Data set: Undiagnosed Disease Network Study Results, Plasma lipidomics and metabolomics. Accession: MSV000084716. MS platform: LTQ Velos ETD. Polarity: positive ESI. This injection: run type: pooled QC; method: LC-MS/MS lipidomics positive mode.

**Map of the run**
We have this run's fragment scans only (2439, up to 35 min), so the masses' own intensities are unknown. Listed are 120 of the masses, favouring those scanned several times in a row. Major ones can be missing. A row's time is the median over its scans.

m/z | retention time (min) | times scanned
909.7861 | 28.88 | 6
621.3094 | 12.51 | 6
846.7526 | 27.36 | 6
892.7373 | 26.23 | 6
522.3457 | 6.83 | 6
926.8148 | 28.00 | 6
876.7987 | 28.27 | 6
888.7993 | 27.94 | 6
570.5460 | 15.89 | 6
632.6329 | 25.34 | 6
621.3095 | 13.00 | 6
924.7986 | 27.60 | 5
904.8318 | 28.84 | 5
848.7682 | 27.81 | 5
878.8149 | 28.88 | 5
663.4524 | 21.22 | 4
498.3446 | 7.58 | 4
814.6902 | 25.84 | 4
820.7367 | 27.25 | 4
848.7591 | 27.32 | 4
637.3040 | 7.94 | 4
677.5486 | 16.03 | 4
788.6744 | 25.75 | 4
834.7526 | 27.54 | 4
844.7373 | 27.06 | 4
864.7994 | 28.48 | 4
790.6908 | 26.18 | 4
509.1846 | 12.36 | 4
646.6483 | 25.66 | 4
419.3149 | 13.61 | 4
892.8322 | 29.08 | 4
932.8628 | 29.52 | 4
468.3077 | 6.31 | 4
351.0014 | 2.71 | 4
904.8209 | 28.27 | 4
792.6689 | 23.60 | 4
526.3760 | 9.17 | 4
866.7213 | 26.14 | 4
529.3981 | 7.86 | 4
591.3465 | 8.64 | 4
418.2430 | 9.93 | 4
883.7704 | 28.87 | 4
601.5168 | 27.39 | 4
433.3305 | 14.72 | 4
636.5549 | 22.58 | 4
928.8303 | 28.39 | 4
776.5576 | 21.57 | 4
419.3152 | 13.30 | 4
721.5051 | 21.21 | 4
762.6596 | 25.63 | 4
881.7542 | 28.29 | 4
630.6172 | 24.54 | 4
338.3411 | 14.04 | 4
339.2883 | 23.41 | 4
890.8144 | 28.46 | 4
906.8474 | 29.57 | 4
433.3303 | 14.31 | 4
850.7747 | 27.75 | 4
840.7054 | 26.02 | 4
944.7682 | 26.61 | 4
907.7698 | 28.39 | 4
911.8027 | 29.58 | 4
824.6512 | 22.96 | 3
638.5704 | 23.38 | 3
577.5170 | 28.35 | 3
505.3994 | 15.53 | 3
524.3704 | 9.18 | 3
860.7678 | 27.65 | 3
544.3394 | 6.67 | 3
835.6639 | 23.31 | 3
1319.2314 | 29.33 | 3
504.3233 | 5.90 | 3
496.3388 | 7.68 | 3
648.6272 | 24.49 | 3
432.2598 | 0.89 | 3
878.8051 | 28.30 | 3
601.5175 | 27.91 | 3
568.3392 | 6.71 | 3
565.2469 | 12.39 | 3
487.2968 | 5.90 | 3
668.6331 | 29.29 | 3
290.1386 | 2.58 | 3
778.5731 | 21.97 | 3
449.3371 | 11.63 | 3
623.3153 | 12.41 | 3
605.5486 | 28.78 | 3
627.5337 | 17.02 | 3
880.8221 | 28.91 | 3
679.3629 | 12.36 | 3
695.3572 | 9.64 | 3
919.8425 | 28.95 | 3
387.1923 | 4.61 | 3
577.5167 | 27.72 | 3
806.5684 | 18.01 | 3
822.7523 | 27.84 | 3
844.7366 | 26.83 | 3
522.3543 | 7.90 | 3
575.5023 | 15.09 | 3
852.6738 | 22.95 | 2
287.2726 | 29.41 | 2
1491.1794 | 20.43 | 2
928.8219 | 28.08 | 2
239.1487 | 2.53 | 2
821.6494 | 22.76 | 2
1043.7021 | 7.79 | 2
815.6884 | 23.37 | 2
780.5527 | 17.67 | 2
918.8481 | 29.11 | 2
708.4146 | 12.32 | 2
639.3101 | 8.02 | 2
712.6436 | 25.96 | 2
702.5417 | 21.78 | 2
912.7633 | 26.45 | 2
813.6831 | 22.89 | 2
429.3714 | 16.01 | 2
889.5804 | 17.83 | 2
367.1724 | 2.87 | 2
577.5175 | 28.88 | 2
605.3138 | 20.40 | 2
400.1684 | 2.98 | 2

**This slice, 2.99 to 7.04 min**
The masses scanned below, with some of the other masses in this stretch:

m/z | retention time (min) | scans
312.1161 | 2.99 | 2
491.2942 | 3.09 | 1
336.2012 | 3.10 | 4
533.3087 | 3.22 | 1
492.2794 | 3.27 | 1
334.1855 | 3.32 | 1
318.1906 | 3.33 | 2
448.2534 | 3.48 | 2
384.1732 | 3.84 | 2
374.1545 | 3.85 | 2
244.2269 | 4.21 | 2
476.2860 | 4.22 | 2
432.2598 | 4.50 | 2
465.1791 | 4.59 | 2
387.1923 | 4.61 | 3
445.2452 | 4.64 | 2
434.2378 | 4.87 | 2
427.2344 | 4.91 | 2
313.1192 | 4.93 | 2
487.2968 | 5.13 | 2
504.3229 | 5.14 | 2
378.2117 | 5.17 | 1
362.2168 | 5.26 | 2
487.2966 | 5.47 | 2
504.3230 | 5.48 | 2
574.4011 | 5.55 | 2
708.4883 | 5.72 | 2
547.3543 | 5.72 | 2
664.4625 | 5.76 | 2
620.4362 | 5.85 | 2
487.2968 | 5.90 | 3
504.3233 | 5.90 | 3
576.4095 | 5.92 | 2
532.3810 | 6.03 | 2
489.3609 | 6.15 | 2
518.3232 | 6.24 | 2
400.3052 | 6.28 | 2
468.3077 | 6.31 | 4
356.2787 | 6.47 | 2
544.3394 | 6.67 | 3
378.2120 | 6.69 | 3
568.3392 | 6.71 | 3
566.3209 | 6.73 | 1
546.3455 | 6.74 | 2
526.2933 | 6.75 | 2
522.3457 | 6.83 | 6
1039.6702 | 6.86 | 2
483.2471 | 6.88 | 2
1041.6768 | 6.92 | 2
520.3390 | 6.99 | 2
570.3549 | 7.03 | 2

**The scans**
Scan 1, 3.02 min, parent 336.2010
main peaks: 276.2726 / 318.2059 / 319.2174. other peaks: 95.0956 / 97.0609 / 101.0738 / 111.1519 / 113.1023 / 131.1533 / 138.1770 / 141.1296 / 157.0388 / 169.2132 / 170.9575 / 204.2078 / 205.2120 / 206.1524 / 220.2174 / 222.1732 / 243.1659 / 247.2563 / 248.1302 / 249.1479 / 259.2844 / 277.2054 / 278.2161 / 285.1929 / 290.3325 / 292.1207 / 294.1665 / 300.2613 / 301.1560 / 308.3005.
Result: Best ion formula, uncertain: C15H30NO7+. Another ion of the same compound would help confirm this.

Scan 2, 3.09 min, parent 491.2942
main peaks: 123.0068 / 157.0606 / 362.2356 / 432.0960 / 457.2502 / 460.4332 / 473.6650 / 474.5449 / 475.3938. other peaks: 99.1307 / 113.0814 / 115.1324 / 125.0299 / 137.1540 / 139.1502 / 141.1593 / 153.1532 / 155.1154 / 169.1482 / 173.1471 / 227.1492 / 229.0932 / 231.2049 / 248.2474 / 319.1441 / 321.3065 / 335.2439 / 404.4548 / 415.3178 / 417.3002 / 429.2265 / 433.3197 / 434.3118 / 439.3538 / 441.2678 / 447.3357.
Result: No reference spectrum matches. No formula scored well. By mass alone: 157.0606 C6H9N2O3+, 113.0814 C4H9N4+.

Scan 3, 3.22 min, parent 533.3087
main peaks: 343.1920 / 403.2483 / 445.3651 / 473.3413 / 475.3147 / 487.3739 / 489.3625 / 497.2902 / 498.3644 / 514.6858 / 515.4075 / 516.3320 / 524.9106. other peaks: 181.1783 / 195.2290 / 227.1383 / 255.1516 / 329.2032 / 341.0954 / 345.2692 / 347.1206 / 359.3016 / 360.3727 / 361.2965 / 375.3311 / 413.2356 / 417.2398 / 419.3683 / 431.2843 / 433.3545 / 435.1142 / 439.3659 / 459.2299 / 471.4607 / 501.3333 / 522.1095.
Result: Best ion formula, uncertain: C28H46NaO8+. This scan alone may not settle the call. Some main peaks are unassigned, so the spectrum may be mixed.

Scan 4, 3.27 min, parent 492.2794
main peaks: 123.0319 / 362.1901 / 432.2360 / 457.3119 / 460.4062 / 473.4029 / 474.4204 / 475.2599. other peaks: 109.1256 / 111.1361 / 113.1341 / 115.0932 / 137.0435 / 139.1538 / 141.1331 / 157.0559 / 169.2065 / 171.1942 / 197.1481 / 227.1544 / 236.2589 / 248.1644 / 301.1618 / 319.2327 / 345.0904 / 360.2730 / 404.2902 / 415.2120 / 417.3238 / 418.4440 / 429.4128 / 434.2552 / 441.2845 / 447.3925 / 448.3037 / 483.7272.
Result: Composition C23H42NO10+; not identified further. This scan alone may not settle the call.

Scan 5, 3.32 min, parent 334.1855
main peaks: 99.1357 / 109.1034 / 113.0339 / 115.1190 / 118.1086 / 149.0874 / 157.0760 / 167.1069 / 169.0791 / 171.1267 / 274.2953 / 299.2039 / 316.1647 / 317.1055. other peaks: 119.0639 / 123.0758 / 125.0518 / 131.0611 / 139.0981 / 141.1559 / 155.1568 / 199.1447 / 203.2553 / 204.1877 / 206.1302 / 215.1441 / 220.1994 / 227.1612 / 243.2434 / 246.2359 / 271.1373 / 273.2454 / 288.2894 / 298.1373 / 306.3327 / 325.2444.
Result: Composition C15H28NO7+; not identified further. This scan alone may not settle the call. Some main peaks are unassigned, so the spectrum may be mixed.

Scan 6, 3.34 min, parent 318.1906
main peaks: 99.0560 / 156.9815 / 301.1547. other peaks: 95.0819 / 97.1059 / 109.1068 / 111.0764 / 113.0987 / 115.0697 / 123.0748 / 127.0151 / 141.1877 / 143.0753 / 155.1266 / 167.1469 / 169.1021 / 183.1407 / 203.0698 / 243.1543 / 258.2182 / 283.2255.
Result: Composition C15H28NO6+; not identified further. This scan alone may not settle the call.

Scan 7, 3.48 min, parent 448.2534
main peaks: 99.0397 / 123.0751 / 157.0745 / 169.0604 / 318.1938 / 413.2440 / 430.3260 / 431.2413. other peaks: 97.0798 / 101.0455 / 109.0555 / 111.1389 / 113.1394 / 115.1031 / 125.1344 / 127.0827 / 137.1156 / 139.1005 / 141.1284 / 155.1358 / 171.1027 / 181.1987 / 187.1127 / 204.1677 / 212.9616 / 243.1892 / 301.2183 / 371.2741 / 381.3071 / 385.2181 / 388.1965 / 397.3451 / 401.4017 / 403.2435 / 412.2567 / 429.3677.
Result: Best ion formula, uncertain: C21H38NO9+. This scan alone may not settle the call. Some main peaks are unassigned, so the spectrum may be mixed.

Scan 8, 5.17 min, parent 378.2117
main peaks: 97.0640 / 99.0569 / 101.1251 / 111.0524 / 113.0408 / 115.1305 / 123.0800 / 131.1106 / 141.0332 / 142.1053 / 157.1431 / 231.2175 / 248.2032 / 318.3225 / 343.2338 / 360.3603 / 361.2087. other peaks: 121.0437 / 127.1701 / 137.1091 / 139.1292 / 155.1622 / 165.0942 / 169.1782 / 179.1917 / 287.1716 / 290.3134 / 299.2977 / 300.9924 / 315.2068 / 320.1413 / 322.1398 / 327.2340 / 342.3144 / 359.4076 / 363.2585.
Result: Best ion formula, uncertain: C17H32NO8+. This scan alone may not settle the call.

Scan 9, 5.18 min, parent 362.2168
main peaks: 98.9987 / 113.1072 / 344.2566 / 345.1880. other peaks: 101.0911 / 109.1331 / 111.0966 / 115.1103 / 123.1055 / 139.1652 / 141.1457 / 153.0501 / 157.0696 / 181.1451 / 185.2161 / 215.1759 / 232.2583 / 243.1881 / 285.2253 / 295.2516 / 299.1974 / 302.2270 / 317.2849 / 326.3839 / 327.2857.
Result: Composition C17H32NO7+; not identified further. This scan alone may not settle the call.

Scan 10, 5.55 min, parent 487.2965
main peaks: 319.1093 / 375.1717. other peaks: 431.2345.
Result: Tentatively CC(C)(C)c1cc2c(c(C(C)(C)C)c1)OP(=O)(O)Oc1c(cc(C(C)(C)C)cc1C(C)(C)C)C2 (C29H43O4P, [M+H]+). Class: Organic phosphoric acids and derivatives.
Peak formulas, by exact mass: 319.1093 C17H20O4P+; 375.1717 C21H28O4P+; 431.2345 C25H36O4P+ (loss of C4H8)
Possible structures for C29H43O4P [M+H]+ (probability): CC(C)(C)c1cc2c(c(C(C)(C)C)c1)OP(=O)(O)Oc1c(cc(C(C)(C)C)cc1C(C)(C)C)C2 (0.54); CC(C)(C)c1ccc2c(C(C)(C)C)c1Cc1c(C(C)(C)C)ccc(c1C(C)(C)C)OP(=O)(O)O2 (0.04); COP1(=O)Oc2c(cc(C(C)(C)C)cc2C(C)(C)C)-c2cc(C(C)(C)C)cc(C(C)(C)C)c2O1 (0.04); CC(C)(C)c1cc2c(c(C(C)(C)C)c1)Cc1c(cc(C(C)(C)C)cc1C(C)(C)C)OP(=O)(O)O2 (0.04); not listed (0.34)

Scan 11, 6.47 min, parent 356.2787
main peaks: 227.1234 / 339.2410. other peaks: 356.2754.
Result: Best ion formula, uncertain: C20H38NO4+. Some main peaks are unassigned, so the spectrum may be mixed.

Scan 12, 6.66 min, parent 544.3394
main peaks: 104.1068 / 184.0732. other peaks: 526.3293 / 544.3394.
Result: Fragments are those of a lysophosphatidylcholine. Mass fits LPC 20:4, C28H50NO7P, as [M+H]+.
Peak formulas, by exact mass: 104.1068 C5H14NO+; 184.0732 C5H15NO4P+; 526.3293 C28H49NO6P+ (loss of H2O); 544.3394 C28H51NO7P+ (precursor)

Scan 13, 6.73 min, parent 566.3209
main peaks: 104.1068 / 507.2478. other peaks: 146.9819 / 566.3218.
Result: Elutes with scan 12, and together they fit one molecule, C28H50NO7P, as [M+H]+ there and [M+Na]+ here. Likely the lipid LPC 20:4 (C28H50NO7P, [M+Na]+).
Peak formulas, by exact mass: 104.1068 C5H14NO+; 146.9819 C2H5NaO4P+; 507.2478 C25H41NaO7P+ (loss of C3H9N); 566.3218 C28H50NNaO7P+ (precursor)

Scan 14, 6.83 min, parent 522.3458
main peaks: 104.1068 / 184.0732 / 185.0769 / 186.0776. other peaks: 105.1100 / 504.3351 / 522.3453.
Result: Likely the lipid LPC 18:2 (C26H50NO7P, [M+H]+). The selected precursor is its M+2 isotope peak.

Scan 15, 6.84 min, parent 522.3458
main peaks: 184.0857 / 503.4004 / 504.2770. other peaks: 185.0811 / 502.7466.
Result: Composition C26H51NO7P+; not identified further. The selected precursor is its M+2 isotope peak.

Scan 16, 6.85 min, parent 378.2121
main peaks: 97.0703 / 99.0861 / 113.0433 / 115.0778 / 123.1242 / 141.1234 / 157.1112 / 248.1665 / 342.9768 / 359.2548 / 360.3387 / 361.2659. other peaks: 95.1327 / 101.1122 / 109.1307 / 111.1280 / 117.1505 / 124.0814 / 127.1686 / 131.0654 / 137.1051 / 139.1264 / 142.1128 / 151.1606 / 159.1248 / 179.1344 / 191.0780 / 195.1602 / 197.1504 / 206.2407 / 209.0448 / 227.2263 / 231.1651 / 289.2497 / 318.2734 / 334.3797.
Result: Best ion formula, uncertain: C17H32NO8+. This scan alone may not settle the call.

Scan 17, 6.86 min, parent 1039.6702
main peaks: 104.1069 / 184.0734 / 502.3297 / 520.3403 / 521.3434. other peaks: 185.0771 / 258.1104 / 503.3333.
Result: Best ion formula, uncertain: C52H101N2O14P2+. Class: Glycerophospholipids.
Peak formulas, by exact mass: 104.1069 C5H14NO+; 184.0734 C5H15NO4P+

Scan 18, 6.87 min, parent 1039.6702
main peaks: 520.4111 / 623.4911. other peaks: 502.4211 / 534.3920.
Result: Best ion formula, uncertain: C52H101N2O14P2+. This scan alone may not settle the call. Some main peaks are unassigned, so the spectrum may be mixed.

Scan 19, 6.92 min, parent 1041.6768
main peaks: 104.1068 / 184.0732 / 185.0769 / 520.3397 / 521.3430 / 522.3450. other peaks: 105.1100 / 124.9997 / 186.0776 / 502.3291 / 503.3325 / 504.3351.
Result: Best ion formula, uncertain: C52H101N2O14P2+. The selected precursor is its M+2 isotope peak.

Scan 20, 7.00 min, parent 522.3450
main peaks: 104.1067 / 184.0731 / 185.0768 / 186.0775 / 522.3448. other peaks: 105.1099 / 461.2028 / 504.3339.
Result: Best ion formula, uncertain: C26H51NO7P+. The selected precursor is its M+2 isotope peak.

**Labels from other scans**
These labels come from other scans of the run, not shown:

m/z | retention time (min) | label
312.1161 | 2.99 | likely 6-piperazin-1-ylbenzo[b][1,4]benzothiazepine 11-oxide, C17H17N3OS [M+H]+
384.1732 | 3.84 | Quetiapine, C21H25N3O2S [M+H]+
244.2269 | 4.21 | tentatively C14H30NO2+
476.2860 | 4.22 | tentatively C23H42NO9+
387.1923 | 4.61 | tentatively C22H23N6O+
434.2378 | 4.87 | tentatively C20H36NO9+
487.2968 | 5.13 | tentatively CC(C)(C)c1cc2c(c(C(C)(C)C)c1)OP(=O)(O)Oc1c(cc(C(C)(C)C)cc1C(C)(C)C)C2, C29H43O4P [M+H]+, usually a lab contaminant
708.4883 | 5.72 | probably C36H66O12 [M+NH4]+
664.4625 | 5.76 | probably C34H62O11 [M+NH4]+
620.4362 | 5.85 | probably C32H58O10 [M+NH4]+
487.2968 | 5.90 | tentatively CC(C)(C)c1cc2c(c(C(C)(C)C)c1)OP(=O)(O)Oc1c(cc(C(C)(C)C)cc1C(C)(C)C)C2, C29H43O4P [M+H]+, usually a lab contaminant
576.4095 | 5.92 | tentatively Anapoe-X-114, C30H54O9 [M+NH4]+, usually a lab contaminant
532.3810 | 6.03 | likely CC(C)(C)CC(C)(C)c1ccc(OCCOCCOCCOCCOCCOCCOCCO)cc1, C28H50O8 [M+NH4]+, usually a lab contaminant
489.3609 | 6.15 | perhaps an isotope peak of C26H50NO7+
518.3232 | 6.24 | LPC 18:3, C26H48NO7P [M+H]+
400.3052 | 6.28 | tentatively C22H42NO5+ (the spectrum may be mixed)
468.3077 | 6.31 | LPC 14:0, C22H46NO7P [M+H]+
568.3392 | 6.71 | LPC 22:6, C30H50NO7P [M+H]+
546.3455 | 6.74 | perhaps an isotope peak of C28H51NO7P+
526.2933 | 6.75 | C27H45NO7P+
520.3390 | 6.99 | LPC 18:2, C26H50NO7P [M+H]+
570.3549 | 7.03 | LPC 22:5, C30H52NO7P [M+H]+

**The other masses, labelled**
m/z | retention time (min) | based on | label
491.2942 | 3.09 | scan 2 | unlabelled
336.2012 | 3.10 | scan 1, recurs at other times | tentatively C15H30NO7+ (perhaps background, or a peak's tail)
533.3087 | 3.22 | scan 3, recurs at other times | tentatively C28H46NaO8+ (the spectrum may be mixed) (perhaps background, or a peak's tail)
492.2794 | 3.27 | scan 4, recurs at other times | probably C23H42NO10+ (perhaps background, or a peak's tail)
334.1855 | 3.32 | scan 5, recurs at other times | probably C15H28NO7+ (the spectrum may be mixed) (perhaps background, or a peak's tail)
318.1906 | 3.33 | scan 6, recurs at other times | probably C15H28NO6+ (perhaps background, or a peak's tail)
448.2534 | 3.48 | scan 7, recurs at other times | tentatively C21H38NO9+ (the spectrum may be mixed) (perhaps background, or a peak's tail)
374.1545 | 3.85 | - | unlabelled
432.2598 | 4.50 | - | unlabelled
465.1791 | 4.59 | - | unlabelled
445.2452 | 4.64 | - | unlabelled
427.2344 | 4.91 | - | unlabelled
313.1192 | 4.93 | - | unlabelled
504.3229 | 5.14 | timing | probably [M+NH4]+ of the molecule that gives 487.2968 (C29H43O4P), usually a lab contaminant
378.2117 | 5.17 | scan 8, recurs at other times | tentatively C17H32NO8+ (perhaps background, or a peak's tail)
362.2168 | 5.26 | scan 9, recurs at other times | probably C17H32NO7+ (perhaps background, or a peak's tail)
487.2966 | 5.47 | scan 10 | tentatively CC(C)(C)c1cc2c(c(C(C)(C)C)c1)OP(=O)(O)Oc1c(cc(C(C)(C)C)cc1C(C)(C)C)C2, C29H43O4P [M+H]+, usually a lab contaminant
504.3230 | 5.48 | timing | probably [M+NH4]+ of the molecule that gives 487.2966 (C29H43O4P), usually a lab contaminant
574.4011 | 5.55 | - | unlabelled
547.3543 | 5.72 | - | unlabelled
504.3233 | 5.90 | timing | probably [M+NH4]+ of the molecule that gives 487.2968 (C29H43O4P), usually a lab contaminant
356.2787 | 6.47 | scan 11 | tentatively C20H38NO4+ (the spectrum may be mixed)
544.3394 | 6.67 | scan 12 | LPC 20:4, C28H50NO7P [M+H]+
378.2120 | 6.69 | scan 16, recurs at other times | tentatively C17H32NO8+ (perhaps background, or a peak's tail)
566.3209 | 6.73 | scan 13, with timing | probably [M+Na]+ of the molecule that gives 544.3394 (LPC 20:4)
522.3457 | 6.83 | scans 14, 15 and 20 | perhaps an isotope peak of C26H51NO7P+
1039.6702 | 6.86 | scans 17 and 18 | tentatively C52H101N2O14P2+
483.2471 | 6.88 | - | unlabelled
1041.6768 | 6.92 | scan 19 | perhaps an isotope peak of C52H101N2O14P2+

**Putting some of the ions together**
- At 5.13 min, 2 masses probably come from one molecule, tentatively CC(C)(C)c1cc2c(c(C(C)(C)C)c1)OP(=O)(O)Oc1c(cc(C(C)(C)C)cc1C(C)(C)C)C2 (C29H43O4P), usually a lab contaminant: 487.2968 [M+H]+ and 504.3229 [M+NH4]+.
- At 5.47 min, 2 masses probably come from one molecule, tentatively CC(C)(C)c1cc2c(c(C(C)(C)C)c1)OP(=O)(O)Oc1c(cc(C(C)(C)C)cc1C(C)(C)C)C2 (C29H43O4P), usually a lab contaminant: 487.2966 [M+H]+ and 504.3230 [M+NH4]+.
- At 5.90 min, 2 masses probably come from one molecule, tentatively CC(C)(C)c1cc2c(c(C(C)(C)C)c1)OP(=O)(O)Oc1c(cc(C(C)(C)C)cc1C(C)(C)C)C2 (C29H43O4P), usually a lab contaminant: 487.2968 [M+H]+ and 504.3233 [M+NH4]+.
- At 6.67 min, 2 masses probably come from one molecule, LPC 20:4 (C28H50NO7P): 544.3394 [M+H]+ and 566.3209 [M+Na]+.